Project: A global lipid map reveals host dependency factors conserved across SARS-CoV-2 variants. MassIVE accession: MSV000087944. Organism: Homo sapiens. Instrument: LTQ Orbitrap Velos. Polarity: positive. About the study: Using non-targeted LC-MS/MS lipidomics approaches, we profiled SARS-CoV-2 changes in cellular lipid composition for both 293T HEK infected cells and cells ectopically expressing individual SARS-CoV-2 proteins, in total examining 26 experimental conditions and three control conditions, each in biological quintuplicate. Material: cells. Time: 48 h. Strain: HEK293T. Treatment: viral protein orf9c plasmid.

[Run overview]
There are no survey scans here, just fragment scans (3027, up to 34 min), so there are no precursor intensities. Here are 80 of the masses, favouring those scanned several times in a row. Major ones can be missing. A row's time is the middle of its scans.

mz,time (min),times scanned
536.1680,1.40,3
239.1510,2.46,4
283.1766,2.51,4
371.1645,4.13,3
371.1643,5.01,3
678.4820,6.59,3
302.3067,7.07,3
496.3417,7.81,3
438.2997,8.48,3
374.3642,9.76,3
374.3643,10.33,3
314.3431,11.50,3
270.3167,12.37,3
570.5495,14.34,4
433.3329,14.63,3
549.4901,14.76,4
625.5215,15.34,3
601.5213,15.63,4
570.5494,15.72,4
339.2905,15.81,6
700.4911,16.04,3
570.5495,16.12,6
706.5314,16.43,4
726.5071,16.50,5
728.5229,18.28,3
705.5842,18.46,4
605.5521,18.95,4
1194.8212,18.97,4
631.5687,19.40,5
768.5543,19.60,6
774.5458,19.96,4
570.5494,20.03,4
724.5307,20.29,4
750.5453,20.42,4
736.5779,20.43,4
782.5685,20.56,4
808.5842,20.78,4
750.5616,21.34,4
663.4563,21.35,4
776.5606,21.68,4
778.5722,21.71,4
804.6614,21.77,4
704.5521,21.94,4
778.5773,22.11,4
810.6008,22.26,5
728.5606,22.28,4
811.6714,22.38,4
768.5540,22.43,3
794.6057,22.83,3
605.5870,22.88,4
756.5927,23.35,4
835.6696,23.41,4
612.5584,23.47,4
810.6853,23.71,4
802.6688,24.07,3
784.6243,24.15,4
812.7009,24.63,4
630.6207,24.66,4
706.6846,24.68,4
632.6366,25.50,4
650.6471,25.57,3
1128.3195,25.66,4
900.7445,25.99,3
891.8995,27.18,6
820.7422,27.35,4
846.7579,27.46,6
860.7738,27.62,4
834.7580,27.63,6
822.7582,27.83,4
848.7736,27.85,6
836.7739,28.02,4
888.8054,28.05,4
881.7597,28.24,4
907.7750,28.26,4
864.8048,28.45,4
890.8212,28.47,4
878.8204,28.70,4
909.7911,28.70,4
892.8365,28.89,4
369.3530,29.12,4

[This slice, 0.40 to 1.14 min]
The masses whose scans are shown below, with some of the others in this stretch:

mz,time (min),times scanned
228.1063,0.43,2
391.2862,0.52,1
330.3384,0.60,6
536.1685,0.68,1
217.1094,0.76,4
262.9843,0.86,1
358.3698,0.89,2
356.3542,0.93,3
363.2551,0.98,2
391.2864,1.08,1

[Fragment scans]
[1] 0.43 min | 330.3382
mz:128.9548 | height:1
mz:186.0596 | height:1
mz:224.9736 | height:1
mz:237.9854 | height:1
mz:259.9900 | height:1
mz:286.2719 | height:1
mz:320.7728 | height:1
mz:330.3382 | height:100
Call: Best ion formula, uncertain: C20H44NO2+.

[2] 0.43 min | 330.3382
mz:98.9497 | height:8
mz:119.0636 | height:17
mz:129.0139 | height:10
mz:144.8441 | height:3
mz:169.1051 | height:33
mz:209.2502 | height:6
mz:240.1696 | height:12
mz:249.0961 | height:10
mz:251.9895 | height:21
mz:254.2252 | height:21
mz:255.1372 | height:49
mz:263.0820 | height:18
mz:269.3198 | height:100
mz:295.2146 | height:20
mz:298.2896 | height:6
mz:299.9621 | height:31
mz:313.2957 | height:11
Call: Best ion formula, uncertain: C20H44NO2+. Some main peaks are unassigned, so the spectrum may be mixed.

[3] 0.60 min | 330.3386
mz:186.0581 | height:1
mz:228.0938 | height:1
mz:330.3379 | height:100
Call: Composition C20H44NO2+; not identified further. A better scan would help confirm this.

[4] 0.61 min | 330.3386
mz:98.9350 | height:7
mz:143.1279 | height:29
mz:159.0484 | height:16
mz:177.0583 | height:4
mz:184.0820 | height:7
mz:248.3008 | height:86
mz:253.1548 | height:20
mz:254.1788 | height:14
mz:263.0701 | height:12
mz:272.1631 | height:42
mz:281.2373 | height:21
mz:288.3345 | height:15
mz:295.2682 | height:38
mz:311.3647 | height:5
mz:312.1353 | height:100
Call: Best ion formula, uncertain: C20H44NO2+. A better scan would help confirm this. Some main peaks are unassigned, so the spectrum may be mixed.

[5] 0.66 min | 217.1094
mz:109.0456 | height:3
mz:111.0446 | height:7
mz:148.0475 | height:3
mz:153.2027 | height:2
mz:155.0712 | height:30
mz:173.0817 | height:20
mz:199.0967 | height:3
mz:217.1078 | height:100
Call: Low-mass fragments fit 173.0817 C8H13O4+, 155.0712 C8H11O3+, 111.0446 C6H7O2+. No confident formula. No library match.

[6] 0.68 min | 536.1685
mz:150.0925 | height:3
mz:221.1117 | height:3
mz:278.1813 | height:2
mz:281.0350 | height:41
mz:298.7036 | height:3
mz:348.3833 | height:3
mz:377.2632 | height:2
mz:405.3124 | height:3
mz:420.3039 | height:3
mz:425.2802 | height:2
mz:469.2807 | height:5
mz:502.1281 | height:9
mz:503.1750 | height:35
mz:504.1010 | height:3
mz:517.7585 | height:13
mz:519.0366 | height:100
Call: Likely siloxane background ion. A better scan would help confirm this.

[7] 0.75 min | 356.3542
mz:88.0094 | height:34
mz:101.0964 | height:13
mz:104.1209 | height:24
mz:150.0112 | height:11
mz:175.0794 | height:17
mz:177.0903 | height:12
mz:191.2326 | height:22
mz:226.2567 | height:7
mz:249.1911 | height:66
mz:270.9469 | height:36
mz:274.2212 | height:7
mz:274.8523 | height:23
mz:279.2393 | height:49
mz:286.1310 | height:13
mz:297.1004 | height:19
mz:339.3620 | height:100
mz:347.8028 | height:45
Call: Best ion formula, uncertain: C22H46NO2+. A better scan would help confirm this. Some main peaks are unassigned, so the spectrum may be mixed.

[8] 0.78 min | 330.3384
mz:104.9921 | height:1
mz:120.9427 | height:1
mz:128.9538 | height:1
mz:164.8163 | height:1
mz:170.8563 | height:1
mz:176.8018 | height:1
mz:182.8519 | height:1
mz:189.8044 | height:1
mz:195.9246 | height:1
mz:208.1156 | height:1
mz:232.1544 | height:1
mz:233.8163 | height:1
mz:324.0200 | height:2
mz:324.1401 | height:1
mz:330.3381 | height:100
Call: Best ion formula, uncertain: C20H44NO2+. A better scan would help confirm this.

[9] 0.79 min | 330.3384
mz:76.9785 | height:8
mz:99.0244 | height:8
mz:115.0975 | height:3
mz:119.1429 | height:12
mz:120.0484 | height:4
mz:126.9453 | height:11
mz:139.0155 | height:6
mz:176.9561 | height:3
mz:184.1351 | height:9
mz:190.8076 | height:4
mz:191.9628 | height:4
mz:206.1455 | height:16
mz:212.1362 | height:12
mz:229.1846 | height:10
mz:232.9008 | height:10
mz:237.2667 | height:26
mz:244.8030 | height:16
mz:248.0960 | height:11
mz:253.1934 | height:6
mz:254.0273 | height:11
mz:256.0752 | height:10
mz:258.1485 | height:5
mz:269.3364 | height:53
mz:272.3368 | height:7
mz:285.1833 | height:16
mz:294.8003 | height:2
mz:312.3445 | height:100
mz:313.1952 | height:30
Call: Best ion formula, uncertain: C20H44NO2+. A better scan would help confirm this. Some main peaks are unassigned, so the spectrum may be mixed.

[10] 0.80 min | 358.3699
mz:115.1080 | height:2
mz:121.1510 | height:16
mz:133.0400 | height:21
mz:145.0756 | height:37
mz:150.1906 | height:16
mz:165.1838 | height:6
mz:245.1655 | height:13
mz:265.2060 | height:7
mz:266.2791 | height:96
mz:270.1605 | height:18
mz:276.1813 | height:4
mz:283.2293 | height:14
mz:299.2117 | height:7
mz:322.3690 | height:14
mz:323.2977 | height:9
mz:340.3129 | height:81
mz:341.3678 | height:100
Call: Best ion formula, uncertain: C22H48NO2+. A better scan would help confirm this. Some main peaks are unassigned, so the spectrum may be mixed.

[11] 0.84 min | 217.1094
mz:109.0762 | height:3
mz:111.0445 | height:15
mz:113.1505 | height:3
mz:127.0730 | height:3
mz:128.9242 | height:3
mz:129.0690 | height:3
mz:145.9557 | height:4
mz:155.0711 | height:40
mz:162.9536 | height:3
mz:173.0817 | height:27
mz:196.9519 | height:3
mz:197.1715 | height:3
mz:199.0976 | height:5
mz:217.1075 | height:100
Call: Low-mass fragments fit 173.0817 C8H13O4+, 155.0711 C8H11O3+, 111.0445 C6H7O2+, 109.0762 C6H9N2+. No confident formula. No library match.

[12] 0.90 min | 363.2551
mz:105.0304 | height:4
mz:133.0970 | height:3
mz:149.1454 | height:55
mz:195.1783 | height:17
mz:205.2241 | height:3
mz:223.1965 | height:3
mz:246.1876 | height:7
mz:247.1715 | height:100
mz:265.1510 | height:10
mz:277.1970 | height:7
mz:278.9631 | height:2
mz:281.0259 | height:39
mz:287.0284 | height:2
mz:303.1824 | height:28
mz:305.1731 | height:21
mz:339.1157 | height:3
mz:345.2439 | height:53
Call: Best ion formula, uncertain: C22H35O4+. A better scan would help confirm this.

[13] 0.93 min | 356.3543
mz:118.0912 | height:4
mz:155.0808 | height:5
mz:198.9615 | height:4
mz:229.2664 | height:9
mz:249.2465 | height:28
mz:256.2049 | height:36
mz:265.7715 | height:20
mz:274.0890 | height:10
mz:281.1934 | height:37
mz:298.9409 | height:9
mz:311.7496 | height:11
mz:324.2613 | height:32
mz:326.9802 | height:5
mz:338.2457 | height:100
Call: Best ion formula, uncertain: C22H46NO2+. A better scan would help confirm this. Some main peaks are unassigned, so the spectrum may be mixed.

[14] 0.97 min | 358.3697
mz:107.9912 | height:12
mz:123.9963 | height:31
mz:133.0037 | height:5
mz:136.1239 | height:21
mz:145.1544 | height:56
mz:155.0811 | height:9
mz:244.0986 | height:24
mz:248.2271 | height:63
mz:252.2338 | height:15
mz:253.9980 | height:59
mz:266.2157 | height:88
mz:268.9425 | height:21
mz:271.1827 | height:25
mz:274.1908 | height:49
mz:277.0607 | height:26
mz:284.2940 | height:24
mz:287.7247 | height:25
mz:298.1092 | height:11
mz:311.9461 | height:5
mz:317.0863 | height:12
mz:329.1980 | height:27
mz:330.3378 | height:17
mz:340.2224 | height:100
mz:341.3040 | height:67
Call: Best ion formula, uncertain: C22H48NO2+. A better scan would help confirm this. Some main peaks are unassigned, so the spectrum may be mixed.

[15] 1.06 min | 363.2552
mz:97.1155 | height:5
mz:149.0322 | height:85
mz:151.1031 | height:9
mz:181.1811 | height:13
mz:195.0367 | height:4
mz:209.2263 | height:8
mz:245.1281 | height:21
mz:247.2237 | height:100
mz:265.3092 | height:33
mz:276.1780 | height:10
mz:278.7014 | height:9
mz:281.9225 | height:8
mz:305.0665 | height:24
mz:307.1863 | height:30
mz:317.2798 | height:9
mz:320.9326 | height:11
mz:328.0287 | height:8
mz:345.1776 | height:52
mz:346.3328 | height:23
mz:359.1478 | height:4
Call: Best ion formula, uncertain: C22H35O4+. A better scan would help confirm this. Some main peaks are unassigned, so the spectrum may be mixed.

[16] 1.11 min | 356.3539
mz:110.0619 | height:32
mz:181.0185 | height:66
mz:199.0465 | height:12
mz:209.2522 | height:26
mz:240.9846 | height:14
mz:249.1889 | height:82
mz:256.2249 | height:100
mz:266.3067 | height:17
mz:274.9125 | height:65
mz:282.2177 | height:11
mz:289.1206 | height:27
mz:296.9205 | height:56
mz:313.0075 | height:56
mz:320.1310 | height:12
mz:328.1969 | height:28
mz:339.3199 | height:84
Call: Best ion formula, uncertain: C22H46NO2+. Some main peaks are unassigned, so the spectrum may be mixed.

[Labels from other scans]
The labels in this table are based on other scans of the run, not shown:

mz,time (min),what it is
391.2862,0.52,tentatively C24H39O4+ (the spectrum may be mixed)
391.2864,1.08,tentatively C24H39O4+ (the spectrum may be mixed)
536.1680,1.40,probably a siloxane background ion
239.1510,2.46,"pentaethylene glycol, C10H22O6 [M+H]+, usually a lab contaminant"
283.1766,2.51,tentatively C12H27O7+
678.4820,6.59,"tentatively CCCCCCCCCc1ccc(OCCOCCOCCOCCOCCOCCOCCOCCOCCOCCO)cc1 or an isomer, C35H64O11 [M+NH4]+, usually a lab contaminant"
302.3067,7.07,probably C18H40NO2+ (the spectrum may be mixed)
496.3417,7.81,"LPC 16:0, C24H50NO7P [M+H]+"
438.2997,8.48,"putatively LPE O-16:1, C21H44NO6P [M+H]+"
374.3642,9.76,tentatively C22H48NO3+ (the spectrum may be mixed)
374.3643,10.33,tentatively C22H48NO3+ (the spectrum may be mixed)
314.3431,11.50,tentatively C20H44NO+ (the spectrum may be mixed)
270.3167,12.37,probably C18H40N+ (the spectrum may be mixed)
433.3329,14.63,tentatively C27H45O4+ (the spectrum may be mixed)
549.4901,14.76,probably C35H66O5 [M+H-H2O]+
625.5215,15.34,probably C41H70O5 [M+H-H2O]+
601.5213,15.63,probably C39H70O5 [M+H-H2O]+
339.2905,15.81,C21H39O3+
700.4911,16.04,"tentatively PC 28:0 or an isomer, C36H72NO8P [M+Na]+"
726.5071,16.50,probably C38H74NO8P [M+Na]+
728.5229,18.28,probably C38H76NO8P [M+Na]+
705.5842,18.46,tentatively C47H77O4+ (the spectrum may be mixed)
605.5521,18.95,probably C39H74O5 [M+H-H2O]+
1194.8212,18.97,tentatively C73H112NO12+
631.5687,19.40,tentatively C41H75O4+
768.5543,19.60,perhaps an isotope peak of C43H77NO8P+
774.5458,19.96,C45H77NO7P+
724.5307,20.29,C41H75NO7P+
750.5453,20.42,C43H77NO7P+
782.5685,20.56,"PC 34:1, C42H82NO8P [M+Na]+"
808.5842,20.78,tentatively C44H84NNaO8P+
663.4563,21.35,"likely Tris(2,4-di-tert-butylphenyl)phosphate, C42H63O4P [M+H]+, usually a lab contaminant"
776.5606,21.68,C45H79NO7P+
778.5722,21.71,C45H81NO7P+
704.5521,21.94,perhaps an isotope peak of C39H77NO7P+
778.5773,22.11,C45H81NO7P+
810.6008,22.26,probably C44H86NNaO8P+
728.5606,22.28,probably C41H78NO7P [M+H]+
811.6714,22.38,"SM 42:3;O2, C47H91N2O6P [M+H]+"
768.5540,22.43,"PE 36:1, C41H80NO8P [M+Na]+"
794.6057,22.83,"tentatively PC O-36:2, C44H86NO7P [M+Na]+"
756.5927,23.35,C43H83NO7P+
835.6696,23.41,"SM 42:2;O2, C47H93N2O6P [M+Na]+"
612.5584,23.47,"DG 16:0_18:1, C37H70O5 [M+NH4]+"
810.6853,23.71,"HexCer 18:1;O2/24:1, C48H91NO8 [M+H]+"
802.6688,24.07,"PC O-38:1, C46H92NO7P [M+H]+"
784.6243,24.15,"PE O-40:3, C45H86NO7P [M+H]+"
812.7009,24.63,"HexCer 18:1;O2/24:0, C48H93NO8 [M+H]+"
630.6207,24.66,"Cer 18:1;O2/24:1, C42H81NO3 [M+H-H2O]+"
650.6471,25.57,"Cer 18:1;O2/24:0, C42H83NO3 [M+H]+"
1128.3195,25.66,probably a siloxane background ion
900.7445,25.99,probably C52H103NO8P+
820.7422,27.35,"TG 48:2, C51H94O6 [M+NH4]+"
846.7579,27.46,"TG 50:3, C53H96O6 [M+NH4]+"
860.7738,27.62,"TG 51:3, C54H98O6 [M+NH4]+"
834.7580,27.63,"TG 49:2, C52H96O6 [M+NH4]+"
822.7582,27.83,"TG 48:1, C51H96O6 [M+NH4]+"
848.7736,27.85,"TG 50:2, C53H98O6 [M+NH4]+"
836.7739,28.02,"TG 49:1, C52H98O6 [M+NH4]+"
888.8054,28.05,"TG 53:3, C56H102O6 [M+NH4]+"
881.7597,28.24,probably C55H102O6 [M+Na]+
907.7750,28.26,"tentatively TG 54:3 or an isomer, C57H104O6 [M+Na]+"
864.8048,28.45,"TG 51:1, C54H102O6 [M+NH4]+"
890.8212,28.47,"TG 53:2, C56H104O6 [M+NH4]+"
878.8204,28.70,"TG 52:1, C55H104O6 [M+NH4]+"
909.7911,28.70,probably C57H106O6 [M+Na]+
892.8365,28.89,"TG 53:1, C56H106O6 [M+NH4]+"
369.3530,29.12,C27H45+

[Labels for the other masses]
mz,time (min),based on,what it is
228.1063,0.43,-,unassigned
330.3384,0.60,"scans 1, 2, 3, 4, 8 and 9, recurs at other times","tentatively C20H44NO2+ (perhaps background, or a peak's tail)"
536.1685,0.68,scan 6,probably a siloxane background ion
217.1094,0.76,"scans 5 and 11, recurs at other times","unassigned (perhaps background, or a peak's tail)"
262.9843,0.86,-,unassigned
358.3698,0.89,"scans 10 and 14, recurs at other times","tentatively C22H48NO2+ (the spectrum may be mixed) (perhaps background, or a peak's tail)"
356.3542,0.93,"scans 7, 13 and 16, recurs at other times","tentatively C22H46NO2+ (the spectrum may be mixed) (perhaps background, or a peak's tail)"
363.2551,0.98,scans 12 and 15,tentatively C22H35O4+
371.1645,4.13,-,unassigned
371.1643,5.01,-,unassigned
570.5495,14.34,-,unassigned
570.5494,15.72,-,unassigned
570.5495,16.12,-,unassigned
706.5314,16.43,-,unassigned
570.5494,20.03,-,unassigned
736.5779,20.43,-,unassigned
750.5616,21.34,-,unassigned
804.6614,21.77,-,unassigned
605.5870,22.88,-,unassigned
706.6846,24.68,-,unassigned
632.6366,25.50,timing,probably [M+H-H2O]+ of the molecule that gives 650.6471 (Cer 18:1;O2/24:0)
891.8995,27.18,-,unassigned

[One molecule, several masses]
- At 25.57 min, 2 masses probably come from one molecule, Cer 18:1;O2/24:0 (C42H83NO3): 650.6471 [M+H]+ and 632.6366 [M+H-H2O]+.